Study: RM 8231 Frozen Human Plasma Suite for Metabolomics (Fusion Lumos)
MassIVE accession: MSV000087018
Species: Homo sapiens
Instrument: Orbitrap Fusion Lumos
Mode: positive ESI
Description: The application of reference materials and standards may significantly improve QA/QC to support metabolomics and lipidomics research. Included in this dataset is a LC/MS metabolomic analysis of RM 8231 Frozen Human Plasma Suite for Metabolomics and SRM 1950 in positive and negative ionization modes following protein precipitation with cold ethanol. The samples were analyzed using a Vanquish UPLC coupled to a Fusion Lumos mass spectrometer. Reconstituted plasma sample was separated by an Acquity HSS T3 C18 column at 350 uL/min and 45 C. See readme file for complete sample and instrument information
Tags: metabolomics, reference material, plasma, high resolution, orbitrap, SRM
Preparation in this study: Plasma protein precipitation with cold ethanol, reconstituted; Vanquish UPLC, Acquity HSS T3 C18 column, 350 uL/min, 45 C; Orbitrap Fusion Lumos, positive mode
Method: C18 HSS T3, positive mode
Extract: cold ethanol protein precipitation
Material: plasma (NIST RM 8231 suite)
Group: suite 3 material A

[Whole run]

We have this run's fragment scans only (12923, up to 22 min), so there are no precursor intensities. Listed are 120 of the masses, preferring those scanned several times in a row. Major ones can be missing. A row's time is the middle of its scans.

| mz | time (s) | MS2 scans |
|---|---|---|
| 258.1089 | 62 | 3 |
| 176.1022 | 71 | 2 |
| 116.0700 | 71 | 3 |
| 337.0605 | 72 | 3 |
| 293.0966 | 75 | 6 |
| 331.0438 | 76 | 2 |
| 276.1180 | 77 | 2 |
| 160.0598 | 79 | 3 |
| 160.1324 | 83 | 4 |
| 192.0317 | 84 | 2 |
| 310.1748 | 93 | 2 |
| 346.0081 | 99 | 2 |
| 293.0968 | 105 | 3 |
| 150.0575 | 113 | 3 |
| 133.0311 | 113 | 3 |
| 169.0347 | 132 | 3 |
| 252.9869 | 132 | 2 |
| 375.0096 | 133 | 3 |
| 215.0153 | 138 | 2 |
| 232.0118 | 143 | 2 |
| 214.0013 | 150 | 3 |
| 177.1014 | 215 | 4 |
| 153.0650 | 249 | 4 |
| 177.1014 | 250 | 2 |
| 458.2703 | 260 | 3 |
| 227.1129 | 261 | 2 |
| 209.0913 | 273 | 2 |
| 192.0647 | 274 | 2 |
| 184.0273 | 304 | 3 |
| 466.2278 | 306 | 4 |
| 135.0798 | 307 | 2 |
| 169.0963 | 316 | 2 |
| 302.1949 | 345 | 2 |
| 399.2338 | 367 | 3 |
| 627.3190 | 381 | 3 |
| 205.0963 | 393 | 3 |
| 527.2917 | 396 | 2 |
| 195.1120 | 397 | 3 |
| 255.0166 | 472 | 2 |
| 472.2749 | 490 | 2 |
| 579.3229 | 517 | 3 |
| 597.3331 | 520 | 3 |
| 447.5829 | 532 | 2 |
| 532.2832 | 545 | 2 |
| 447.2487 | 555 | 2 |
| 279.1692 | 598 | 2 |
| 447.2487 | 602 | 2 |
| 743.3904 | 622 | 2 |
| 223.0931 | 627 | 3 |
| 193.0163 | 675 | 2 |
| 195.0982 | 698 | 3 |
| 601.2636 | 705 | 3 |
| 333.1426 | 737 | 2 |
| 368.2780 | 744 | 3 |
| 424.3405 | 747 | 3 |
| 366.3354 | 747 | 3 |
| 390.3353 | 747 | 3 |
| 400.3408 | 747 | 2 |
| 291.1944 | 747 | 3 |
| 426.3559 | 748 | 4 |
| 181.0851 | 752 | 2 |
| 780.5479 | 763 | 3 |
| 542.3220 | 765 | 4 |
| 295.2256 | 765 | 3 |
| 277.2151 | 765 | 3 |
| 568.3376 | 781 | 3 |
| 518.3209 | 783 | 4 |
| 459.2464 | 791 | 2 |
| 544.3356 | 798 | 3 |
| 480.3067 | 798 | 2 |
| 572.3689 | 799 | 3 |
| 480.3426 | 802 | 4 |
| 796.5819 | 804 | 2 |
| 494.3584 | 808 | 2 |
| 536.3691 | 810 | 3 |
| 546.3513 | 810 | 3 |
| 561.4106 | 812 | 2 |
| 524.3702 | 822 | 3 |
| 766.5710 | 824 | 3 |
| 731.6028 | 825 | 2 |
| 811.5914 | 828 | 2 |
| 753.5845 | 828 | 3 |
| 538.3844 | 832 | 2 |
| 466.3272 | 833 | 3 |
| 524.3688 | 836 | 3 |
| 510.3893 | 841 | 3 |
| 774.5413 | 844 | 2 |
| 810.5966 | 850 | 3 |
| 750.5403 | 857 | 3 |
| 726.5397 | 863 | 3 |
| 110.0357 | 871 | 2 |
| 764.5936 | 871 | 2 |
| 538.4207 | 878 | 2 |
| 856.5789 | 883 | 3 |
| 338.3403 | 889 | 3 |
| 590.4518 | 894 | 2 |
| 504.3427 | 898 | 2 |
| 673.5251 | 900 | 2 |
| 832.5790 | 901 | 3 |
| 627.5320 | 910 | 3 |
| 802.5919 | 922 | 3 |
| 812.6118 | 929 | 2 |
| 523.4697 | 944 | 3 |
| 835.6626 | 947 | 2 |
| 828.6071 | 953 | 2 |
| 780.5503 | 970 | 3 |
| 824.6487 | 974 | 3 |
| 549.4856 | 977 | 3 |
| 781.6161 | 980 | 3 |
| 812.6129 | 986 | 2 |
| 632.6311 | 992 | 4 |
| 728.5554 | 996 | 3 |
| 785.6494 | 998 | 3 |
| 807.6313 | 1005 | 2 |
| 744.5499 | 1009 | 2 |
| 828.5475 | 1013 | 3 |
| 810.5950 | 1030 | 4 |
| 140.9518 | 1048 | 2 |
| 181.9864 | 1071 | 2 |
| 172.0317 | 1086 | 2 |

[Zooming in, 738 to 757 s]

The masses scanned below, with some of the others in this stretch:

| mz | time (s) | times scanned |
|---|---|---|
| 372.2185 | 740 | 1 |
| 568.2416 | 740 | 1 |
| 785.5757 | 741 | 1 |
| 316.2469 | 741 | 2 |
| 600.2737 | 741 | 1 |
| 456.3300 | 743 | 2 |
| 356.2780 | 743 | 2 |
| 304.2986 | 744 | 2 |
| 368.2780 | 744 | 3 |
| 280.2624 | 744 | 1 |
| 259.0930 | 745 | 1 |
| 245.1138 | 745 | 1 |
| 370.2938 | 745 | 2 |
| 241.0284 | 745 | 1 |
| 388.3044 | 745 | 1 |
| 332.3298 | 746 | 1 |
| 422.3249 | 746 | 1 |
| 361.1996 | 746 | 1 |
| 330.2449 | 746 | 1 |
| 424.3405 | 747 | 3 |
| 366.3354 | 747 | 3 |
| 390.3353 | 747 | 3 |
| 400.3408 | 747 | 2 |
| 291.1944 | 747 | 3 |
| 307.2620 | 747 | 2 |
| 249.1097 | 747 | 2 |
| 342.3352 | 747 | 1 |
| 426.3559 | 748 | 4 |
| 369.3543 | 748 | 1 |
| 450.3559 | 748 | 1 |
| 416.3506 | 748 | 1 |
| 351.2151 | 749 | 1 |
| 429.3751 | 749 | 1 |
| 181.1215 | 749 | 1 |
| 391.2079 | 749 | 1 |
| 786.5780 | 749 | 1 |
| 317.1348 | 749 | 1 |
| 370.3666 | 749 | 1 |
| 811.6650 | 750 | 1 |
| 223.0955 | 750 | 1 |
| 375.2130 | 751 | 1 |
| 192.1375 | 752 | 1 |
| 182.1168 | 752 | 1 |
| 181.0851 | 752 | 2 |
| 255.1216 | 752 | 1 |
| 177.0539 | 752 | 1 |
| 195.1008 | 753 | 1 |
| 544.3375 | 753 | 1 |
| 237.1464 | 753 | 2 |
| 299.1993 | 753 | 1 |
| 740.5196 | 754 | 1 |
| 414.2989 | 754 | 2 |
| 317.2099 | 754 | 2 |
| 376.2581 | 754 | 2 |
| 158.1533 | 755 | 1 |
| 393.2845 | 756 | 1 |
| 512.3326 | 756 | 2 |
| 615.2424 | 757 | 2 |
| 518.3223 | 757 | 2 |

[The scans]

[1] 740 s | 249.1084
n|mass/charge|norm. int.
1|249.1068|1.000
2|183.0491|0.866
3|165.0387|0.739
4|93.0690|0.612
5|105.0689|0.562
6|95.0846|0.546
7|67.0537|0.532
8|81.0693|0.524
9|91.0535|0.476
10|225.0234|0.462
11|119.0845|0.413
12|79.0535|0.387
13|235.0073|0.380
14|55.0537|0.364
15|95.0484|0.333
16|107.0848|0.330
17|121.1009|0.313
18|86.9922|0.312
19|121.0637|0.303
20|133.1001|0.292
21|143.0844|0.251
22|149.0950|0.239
Best ion formula, uncertain: C12H18NaO4+. This scan alone may not settle the call. (p = 0.76).
Fragment ions: 249.1068 precursor; 149.0950 C10H13O+; 143.0844 C11H11+; 133.1001 C10H13+; 121.1009 C9H13+; 121.0637 C8H9O+; 119.0845 C9H11+; 107.0848 C8H11+; 105.0689 C8H9+; 95.0846 C7H11+; 95.0484 C6H7O+; 93.0690 C7H9+; 91.0535 C7H7+; 81.0693 C6H9+; 79.0535 C6H7+; 67.0537 C5H7+; 55.0537 C4H7+

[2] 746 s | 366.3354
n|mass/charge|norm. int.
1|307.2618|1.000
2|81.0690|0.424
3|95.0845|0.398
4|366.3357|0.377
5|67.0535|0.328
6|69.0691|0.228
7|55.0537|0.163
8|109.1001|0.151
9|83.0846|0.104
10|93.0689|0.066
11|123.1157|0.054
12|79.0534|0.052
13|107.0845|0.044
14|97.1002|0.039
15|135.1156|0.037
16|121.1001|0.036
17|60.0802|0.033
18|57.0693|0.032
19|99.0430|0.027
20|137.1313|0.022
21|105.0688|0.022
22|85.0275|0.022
A weak lead: FA 18:2 ester of choline, C23H44NO2, [M]+. (p = 0.65).
Fragment ions: 366.3357 precursor; 307.2618 C20H35O2+ (C3H9N lost); 123.1157 C9H15+; 109.1001 C8H13+; 107.0845 C8H11+; 95.0845 C7H11+; 93.0689 C7H9+; 83.0846 C6H11+; 81.0690 C6H9+; 79.0534 C6H7+; 69.0691 C5H9+; 67.0535 C5H7+; 55.0537 C4H7+

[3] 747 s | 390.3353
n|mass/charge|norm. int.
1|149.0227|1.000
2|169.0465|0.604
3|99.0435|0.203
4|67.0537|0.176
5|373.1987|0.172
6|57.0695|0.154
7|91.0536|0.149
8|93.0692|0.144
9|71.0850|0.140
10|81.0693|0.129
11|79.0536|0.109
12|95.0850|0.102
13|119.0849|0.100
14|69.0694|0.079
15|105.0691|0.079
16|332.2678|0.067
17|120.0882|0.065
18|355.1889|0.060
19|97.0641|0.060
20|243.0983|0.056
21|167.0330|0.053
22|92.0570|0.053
Best ion formula, uncertain: C25H44NO2+. This scan alone may not settle the call. Some main peaks are unassigned, so the spectrum may be mixed.

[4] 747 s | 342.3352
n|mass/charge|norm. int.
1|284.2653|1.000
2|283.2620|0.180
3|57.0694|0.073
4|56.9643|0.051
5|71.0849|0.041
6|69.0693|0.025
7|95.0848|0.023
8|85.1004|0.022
Composition C21H44NO2+; not identified further. Some main peaks are unassigned, so the spectrum may be mixed.

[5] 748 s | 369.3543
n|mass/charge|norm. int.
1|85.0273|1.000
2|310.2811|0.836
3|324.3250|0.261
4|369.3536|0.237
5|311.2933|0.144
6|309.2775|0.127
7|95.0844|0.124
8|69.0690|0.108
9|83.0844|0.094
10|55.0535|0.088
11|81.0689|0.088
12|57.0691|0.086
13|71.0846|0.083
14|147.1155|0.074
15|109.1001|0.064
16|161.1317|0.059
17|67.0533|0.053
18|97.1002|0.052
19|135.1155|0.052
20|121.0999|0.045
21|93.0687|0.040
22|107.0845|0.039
Best ion formula, uncertain: C23H46NO2+. What was isolated is the M+1 isotope of that ion. (p = 0.69)

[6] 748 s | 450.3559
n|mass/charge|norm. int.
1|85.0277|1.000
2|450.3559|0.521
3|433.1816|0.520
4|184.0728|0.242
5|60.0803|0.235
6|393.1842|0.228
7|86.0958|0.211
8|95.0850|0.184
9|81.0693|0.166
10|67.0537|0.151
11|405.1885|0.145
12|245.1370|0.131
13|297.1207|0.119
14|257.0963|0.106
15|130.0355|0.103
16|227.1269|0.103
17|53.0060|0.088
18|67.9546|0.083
Composition C27H48NO4+; not identified further. (p = 0.99). Class: Fatty Acyls.
Fragment ions: 450.3559 precursor; 227.1269 C12H19O4+; 95.0850 C7H11+; 86.0958 C5H12N+; 85.0277 C4H5O2+; 81.0693 C6H9+; 67.0537 C5H7+; 60.0803 C3H10N+

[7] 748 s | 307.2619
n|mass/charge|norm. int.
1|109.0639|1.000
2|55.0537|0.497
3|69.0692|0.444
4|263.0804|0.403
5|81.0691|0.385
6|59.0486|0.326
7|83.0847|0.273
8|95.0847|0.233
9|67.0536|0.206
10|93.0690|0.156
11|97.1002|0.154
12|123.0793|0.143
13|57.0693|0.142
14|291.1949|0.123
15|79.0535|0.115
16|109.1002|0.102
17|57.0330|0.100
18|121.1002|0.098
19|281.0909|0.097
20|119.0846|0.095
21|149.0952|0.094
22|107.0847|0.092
Composition C20H35O2+; not identified further. (p = 1.00).
Fragment ions: 149.0952 C10H13O+; 123.0793 C8H11O+; 121.1002 C9H13+; 119.0846 C9H11+; 109.1002 C8H13+; 109.0639 C7H9O+; 107.0847 C8H11+; 97.1002 C7H13+; 95.0847 C7H11+; 93.0690 C7H9+; 83.0847 C6H11+; 81.0691 C6H9+; 79.0535 C6H7+; 69.0692 C5H9+; 67.0536 C5H7+; 59.0486 C3H7O+; 57.0693 C4H9+; 57.0330 C3H5O+; 55.0537 C4H7+

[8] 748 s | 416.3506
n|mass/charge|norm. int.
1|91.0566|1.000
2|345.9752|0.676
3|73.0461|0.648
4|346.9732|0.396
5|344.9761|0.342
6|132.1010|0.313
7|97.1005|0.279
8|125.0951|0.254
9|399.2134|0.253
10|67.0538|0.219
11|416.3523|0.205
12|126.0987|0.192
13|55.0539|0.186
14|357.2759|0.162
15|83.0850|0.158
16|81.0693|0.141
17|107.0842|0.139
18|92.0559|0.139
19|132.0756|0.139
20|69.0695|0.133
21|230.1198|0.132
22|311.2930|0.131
Best ion formula, uncertain: C27H46NO2+. Some main peaks are unassigned, so the spectrum may be mixed.

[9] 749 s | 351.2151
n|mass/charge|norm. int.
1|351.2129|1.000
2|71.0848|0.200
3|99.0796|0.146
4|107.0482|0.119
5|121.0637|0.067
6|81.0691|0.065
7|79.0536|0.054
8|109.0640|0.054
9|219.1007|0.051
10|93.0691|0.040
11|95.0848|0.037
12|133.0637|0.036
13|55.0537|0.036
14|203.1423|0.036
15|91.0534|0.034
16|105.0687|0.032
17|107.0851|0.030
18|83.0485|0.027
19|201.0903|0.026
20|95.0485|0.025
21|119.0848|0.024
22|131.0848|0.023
Likely formula C20H30O5 ([M+H]+, ion C20H31O5+). (p = 0.70).
Structure candidates for C20H30O5 [M+H]+, most likely first: 15-dehydro-prostaglandin I2, CCCCCC(=O)C=CC1C(O)CC2OC(=CCCCC(=O)O)CC21, p=0.26; CCCCCC(=O)CCC1=C(CC2OC2CCCC(=O)O)C(=O)CC1 (in silico), p=0.03; none of these, p=0.71
Fragment ions: 351.2129 precursor; 219.1007 C13H15O3+; 203.1423 C14H19O+; 133.0637 C9H9O+; 131.0848 C10H11+; 121.0637 C8H9O+; 119.0848 C9H11+; 109.0640 C7H9O+; 107.0851 C8H11+; 107.0482 C7H7O+; 105.0687 C8H9+; 99.0796 C6H11O+; 95.0848 C7H11+; 95.0485 C6H7O+; 93.0691 C7H9+; 91.0534 C7H7+; 83.0485 C5H7O+; 81.0691 C6H9+; 79.0536 C6H7+; 71.0848 C5H11+; 55.0537 C4H7+

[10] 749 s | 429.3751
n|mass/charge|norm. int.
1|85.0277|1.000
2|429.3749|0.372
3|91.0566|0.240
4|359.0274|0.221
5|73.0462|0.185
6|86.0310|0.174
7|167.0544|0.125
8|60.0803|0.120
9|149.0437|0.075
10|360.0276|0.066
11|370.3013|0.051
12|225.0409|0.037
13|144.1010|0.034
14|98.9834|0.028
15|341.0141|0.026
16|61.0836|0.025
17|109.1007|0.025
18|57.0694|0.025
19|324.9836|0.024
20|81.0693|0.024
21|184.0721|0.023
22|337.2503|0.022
Fragments with one fitting formula: 149.0437 C5H9O5+, 85.0277 C4H5O2+, 60.0803 C3H10N+.

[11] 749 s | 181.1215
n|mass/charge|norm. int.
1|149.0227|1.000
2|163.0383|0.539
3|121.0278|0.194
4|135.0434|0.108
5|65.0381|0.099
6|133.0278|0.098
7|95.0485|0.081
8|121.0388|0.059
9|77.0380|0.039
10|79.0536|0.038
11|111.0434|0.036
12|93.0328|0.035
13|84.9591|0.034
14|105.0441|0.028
Composition C11H17O2+; not identified further. This scan alone may not settle the call. Some main peaks are unassigned, so the spectrum may be mixed.

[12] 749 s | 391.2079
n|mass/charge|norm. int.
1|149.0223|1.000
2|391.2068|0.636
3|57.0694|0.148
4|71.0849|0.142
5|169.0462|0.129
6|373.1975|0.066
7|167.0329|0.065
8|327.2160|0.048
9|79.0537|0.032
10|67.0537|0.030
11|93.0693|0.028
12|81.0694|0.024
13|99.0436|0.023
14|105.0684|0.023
Likely formula C20H32O6 ([M+Na]+, ion C20H32NaO6+). This scan alone may not settle the call. (p = 0.88).
Fragment ions: 391.2068 precursor; 169.0462 C6H10NaO4+; 167.0329 C8H7O4+; 149.0223 C8H5O3+; 71.0849 C5H11+; 57.0694 C4H9+

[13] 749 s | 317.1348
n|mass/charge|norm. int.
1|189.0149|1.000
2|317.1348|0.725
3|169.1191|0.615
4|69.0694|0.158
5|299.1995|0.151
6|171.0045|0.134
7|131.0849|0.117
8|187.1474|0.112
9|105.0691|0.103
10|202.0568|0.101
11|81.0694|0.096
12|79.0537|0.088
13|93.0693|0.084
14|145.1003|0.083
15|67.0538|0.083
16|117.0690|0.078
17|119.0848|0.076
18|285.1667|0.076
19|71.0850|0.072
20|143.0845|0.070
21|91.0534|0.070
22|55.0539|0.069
Tentatively Mono(2-ethyl-5-hydroxyhexyl)phthalate, CCC(CCC(C)O)COC(=O)c1ccccc1C(=O)O or a related isomer (C16H22O5, [M+Na]+). (p = 0.51). Class: Benzene and substituted derivatives.
Structure candidates for C16H22O5 [M+Na]+, most likely first: Mono(2-ethyl-5-hydroxyhexyl)phthalate, CCC(CCC(C)O)COC(=O)c1ccccc1C(=O)O, p=0.22; none of these, p=0.78
Fragment ions: 317.1348 precursor; 189.0149 C8H6NaO4+; 187.1474 C14H19+; 169.1191 C8H18NaO2+; 145.1003 C11H13+; 143.0845 C11H11+; 131.0849 C10H11+; 119.0848 C9H11+; 117.0690 C9H9+; 105.0691 C8H9+; 93.0693 C7H9+; 91.0534 C7H7+; 81.0694 C6H9+; 79.0537 C6H7+; 71.0850 C5H11+; 69.0694 C5H9+; 67.0538 C5H7+; 55.0539 C4H7+

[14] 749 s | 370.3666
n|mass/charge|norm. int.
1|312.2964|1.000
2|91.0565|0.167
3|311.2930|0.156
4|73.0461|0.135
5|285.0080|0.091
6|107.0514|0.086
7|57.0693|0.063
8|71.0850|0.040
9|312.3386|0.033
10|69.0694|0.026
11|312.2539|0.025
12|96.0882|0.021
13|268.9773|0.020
Best ion formula, uncertain: C23H48NO2+. Some main peaks are unassigned, so the spectrum may be mixed.

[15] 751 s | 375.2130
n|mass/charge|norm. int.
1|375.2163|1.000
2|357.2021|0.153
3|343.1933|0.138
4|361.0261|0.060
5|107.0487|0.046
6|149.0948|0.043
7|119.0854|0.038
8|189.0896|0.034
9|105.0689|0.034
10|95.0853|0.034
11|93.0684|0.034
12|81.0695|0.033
Losses from the precursor: H2O to 357.2021. Fragments with one fitting formula: 149.0948 C10H13O+, 107.0487 C7H7O+, 105.0689 C8H9+, 95.0853 C7H11+, 81.0695 C6H9+.

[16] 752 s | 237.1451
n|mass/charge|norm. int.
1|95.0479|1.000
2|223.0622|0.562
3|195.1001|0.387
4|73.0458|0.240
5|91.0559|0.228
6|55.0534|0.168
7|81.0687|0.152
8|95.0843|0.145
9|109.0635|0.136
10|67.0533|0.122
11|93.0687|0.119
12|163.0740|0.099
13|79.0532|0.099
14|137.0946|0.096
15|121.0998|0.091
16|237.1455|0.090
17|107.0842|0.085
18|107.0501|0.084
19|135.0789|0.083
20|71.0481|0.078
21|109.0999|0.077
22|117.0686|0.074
Reads as siloxane background ion. This scan alone may not settle the call. (p = 0.93)

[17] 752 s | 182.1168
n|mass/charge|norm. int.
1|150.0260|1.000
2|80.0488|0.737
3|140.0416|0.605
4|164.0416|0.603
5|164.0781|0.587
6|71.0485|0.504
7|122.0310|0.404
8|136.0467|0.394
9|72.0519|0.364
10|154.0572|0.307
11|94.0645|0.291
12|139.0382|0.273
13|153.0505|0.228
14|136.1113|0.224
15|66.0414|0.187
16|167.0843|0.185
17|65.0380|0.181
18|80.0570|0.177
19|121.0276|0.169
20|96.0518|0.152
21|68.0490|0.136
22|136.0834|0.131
Likely formula C10H15NO2 ([M+H]+, ion C10H16NO2+). Some main peaks are unassigned, so the spectrum may be mixed.

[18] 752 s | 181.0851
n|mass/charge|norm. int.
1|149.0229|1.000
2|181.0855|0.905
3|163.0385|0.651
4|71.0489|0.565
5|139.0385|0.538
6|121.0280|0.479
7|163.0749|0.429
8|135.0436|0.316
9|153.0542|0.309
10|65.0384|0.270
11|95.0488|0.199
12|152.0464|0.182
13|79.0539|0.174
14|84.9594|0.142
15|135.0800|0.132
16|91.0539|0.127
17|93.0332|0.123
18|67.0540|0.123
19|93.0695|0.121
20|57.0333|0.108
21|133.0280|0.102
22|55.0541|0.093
Composition C10H13O3+; not identified further. (p = 1.00).
Fragment ions: 181.0855 precursor; 163.0749 C10H11O2+ (H2O lost); 153.0542 C8H9O3+ (C2H4 lost); 152.0464 C8H8O3+•; 139.0385 C7H7O3+ (C3H6 lost); 135.0800 C9H11O+ (CH2O2 lost); 135.0436 C8H7O2+ (C2H6O lost); 133.0280 C8H5O2+; 121.0280 C7H5O2+ (C3H8O lost); 95.0488 C6H7O+ (C4H6O2 lost); 93.0695 C7H9+ (C3H4O3 lost); 93.0332 C6H5O+ (C4H8O2 lost); 91.0539 C7H7+ (C3H6O3 lost); 79.0539 C6H7+; 71.0489 C4H7O+; 67.0540 C5H7+; 65.0384 C5H5+; 57.0333 C3H5O+; 55.0541 C4H7+

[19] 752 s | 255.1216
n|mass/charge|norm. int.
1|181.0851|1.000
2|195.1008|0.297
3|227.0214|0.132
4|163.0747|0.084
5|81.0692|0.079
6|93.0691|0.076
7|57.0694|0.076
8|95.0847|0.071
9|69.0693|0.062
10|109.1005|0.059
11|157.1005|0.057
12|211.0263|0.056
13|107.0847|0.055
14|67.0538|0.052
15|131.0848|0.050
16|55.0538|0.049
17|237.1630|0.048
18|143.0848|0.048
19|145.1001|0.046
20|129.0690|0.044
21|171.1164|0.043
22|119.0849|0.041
Composition C13H19O5+; not identified further. (p = 0.96).
Fragment ions: 195.1008 C11H15O3+ (C2H4O2 lost); 181.0851 C10H13O3+ (C3H6O2 lost); 163.0747 C10H11O2+ (C3H8O3 lost); 157.1005 C12H13+; 145.1001 C11H13+; 143.0848 C11H11+; 131.0848 C10H11+; 129.0690 C10H9+; 119.0849 C9H11+; 109.1005 C8H13+; 107.0847 C8H11+; 95.0847 C7H11+; 93.0691 C7H9+; 81.0692 C6H9+; 69.0693 C5H9+; 67.0538 C5H7+; 57.0694 C4H9+; 55.0538 C4H7+

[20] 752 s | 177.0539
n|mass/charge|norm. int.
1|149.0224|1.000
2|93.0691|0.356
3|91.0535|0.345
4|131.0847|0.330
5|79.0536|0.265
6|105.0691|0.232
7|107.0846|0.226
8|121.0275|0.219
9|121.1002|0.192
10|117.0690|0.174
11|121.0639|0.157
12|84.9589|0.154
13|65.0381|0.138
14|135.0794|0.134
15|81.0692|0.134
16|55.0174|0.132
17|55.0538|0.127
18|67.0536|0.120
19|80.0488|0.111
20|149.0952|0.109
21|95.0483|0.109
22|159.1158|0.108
Composition C10H9O3+; not identified further. (p = 1.00).
Fragment ions: 149.0224 C8H5O3+ (C2H4 lost); 121.0639 C8H9O+ (C2O2 lost); 121.0275 C7H5O2+ (C3H4O lost); 105.0691 C8H9+ (C2O3 lost); 95.0483 C6H7O+ (C4H2O2 lost); 93.0691 C7H9+ (C3O3 lost); 91.0535 C7H7+ (C3H2O3 lost); 79.0536 C6H7+ (C4H2O3 lost); 65.0381 C5H5+; 55.0174 C3H3O+

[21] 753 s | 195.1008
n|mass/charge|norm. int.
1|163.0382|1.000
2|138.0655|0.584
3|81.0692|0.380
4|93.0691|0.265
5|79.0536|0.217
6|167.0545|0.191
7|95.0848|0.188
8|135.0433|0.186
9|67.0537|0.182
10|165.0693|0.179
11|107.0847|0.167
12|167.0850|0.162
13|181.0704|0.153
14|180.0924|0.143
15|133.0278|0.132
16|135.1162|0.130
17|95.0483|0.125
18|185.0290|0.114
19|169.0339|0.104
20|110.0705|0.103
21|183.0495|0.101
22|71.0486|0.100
Best ion formula, uncertain: C11H15O3+. Some main peaks are unassigned, so the spectrum may be mixed.

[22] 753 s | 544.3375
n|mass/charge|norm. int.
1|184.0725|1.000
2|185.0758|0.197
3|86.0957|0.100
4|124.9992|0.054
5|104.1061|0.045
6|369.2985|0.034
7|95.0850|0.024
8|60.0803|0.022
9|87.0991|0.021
[M+H]+ of LPC 20:4, C28H50NO7P (rule-based lipid annotation). The chain is known only by its carbons and double bonds.
Fragment ions: 184.0725 C5H15NO4P+; 124.9992 C2H6O4P+; 104.1061 C5H14NO+; 86.0957 C5H12N+

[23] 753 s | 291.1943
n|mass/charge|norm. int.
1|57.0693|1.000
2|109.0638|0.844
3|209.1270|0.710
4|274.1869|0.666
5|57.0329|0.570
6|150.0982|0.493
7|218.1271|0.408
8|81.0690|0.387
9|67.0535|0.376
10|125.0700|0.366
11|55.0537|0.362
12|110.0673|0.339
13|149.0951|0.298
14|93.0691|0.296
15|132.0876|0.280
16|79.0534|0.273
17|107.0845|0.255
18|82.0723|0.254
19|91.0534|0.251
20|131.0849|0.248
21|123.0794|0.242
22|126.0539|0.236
Composition C18H27O3+; not identified further. (p = 0.96).
Fragment ions: 149.0951 C10H13O+; 131.0849 C10H11+; 123.0794 C8H11O+; 109.0638 C7H9O+; 107.0845 C8H11+; 93.0691 C7H9+; 91.0534 C7H7+; 81.0690 C6H9+; 79.0534 C6H7+; 67.0535 C5H7+; 57.0693 C4H9+; 57.0329 C3H5O+; 55.0537 C4H7+

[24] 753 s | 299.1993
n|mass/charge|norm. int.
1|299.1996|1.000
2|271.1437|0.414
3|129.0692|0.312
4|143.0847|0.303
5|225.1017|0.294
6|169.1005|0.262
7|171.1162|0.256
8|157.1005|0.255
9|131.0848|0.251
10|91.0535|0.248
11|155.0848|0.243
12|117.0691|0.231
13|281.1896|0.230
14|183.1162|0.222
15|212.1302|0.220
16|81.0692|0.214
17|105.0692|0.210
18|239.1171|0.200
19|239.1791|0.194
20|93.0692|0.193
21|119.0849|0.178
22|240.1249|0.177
Composition C20H27O2+; not identified further. (p = 1.00).
Fragment ions: 299.1996 precursor; 183.1162 C14H15+; 171.1162 C13H15+; 169.1005 C13H13+; 157.1005 C12H13+; 155.0848 C12H11+; 143.0847 C11H11+; 131.0848 C10H11+; 129.0692 C10H9+; 119.0849 C9H11+; 117.0691 C9H9+; 105.0692 C8H9+; 93.0692 C7H9+; 91.0535 C7H7+; 81.0692 C6H9+

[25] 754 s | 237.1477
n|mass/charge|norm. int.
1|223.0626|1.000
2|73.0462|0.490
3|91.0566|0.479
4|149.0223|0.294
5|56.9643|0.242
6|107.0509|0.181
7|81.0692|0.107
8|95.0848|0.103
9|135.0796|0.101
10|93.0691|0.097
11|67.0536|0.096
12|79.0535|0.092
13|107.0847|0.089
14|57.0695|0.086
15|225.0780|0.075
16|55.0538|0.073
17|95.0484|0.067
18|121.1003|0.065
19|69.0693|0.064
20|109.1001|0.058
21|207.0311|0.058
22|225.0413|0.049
Likely formula C14H20O3 ([M+H]+, ion C14H21O3+). Some main peaks are unassigned, so the spectrum may be mixed.

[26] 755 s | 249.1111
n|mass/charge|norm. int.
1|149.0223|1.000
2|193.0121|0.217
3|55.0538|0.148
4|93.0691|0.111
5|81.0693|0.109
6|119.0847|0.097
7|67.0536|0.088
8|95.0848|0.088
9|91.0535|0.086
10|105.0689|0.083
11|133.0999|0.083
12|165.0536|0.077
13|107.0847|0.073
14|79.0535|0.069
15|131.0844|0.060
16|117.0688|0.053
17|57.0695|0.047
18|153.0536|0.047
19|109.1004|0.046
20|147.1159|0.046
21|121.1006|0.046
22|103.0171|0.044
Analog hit: Dibutyl phthalate | CCCCOC(=O)c1ccccc1C(=O)OCCCC | [M+H]+ | delta -30.0470 | -C2H6. Likely C14H16O4, observed as [M+H]+. The link is tentative.
Fragment ions: 149.0223 C8H5O3+; 133.0999 C10H13+; 131.0844 C10H11+; 121.1006 C9H13+; 119.0847 C9H11+; 109.1004 C8H13+; 107.0847 C8H11+; 105.0689 C8H9+; 95.0848 C7H11+; 93.0691 C7H9+; 91.0535 C7H7+; 81.0693 C6H9+; 79.0535 C6H7+; 67.0536 C5H7+; 55.0538 C4H7+

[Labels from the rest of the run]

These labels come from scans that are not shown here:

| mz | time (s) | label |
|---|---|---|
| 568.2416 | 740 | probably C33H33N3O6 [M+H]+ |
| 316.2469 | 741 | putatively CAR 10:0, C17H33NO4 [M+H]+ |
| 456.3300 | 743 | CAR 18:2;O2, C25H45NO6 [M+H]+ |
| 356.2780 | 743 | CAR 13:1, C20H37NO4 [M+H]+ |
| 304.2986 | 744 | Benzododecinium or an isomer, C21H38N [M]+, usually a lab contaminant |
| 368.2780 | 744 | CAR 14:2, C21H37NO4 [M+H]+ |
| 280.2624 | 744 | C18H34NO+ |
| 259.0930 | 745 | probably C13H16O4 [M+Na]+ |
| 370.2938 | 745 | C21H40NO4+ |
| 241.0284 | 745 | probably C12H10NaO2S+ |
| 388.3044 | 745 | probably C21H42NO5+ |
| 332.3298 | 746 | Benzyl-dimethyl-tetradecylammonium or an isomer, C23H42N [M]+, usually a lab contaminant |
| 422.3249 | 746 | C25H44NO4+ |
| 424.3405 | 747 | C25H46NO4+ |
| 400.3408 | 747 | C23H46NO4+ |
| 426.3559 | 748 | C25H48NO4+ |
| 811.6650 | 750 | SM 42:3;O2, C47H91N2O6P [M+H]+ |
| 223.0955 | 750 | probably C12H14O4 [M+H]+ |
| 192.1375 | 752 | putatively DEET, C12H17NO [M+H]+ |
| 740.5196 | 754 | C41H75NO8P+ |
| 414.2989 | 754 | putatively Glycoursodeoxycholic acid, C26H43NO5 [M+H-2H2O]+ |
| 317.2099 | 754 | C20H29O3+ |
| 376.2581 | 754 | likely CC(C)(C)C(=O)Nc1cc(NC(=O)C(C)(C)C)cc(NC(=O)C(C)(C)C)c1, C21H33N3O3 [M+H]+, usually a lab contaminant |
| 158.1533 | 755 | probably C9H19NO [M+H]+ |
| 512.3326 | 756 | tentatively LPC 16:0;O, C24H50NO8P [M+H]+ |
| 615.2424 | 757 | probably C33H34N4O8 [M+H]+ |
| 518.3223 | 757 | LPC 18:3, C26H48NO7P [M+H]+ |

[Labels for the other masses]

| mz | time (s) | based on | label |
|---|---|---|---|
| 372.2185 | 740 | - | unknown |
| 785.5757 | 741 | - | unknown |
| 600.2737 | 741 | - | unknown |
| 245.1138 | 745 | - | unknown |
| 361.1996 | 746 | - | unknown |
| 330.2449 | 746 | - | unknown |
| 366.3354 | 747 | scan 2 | tentatively FA 18:2 ester of choline, C23H44NO2 [M]+ |
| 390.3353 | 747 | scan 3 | tentatively C25H44NO2+ (the spectrum may be mixed) |
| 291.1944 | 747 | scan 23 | C18H27O3+ |
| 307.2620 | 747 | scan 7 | C20H35O2+ |
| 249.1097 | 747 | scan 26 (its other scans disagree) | probably C14H16O4 [M+H]+ |
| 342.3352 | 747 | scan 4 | probably C21H44NO2+ (the spectrum may be mixed) |
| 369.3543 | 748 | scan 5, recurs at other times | perhaps an isotope peak of C23H46NO2+ (perhaps background, or a peak's tail) |
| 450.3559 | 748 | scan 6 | C27H48NO4+ |
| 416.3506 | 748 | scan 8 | tentatively C27H46NO2+ (the spectrum may be mixed) |
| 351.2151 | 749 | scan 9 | probably C20H30O5 [M+H]+ |
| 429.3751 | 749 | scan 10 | unknown |
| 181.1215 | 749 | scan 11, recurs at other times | probably C11H17O2+ (the spectrum may be mixed) (perhaps background, or a peak's tail) |
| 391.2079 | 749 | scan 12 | probably C20H32O6 [M+Na]+ |
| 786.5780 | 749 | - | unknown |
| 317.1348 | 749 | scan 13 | tentatively Mono(2-ethyl-5-hydroxyhexyl)phthalate or an isomer, C16H22O5 [M+Na]+, usually a lab contaminant |
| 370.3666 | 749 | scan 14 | tentatively C23H48NO2+ (the spectrum may be mixed) |
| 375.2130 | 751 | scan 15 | unknown |
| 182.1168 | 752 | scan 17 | probably C10H15NO2 [M+H]+ (the spectrum may be mixed) |
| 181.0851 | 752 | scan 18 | C10H13O3+ |
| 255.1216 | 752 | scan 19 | C13H19O5+ |
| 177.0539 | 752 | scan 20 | C10H9O3+ |
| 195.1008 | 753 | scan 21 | tentatively C11H15O3+ (the spectrum may be mixed) |
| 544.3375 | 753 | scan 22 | LPC 20:4, C28H50NO7P [M+H]+ |
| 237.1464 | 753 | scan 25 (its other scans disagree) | probably C14H20O3 [M+H]+ (the spectrum may be mixed) |
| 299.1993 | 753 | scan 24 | C20H27O2+ |
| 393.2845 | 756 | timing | probably [M+NH4]+ of the molecule that gives 376.2581 (C21H33N3O3), usually a lab contaminant |

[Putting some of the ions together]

- At 754 s, 2 masses probably come from one molecule, likely CC(C)(C)C(=O)Nc1cc(NC(=O)C(C)(C)C)cc(NC(=O)C(C)(C)C)c1 (C21H33N3O3), usually a lab contaminant: 376.2581 [M+H]+ and 393.2845 [M+NH4]+.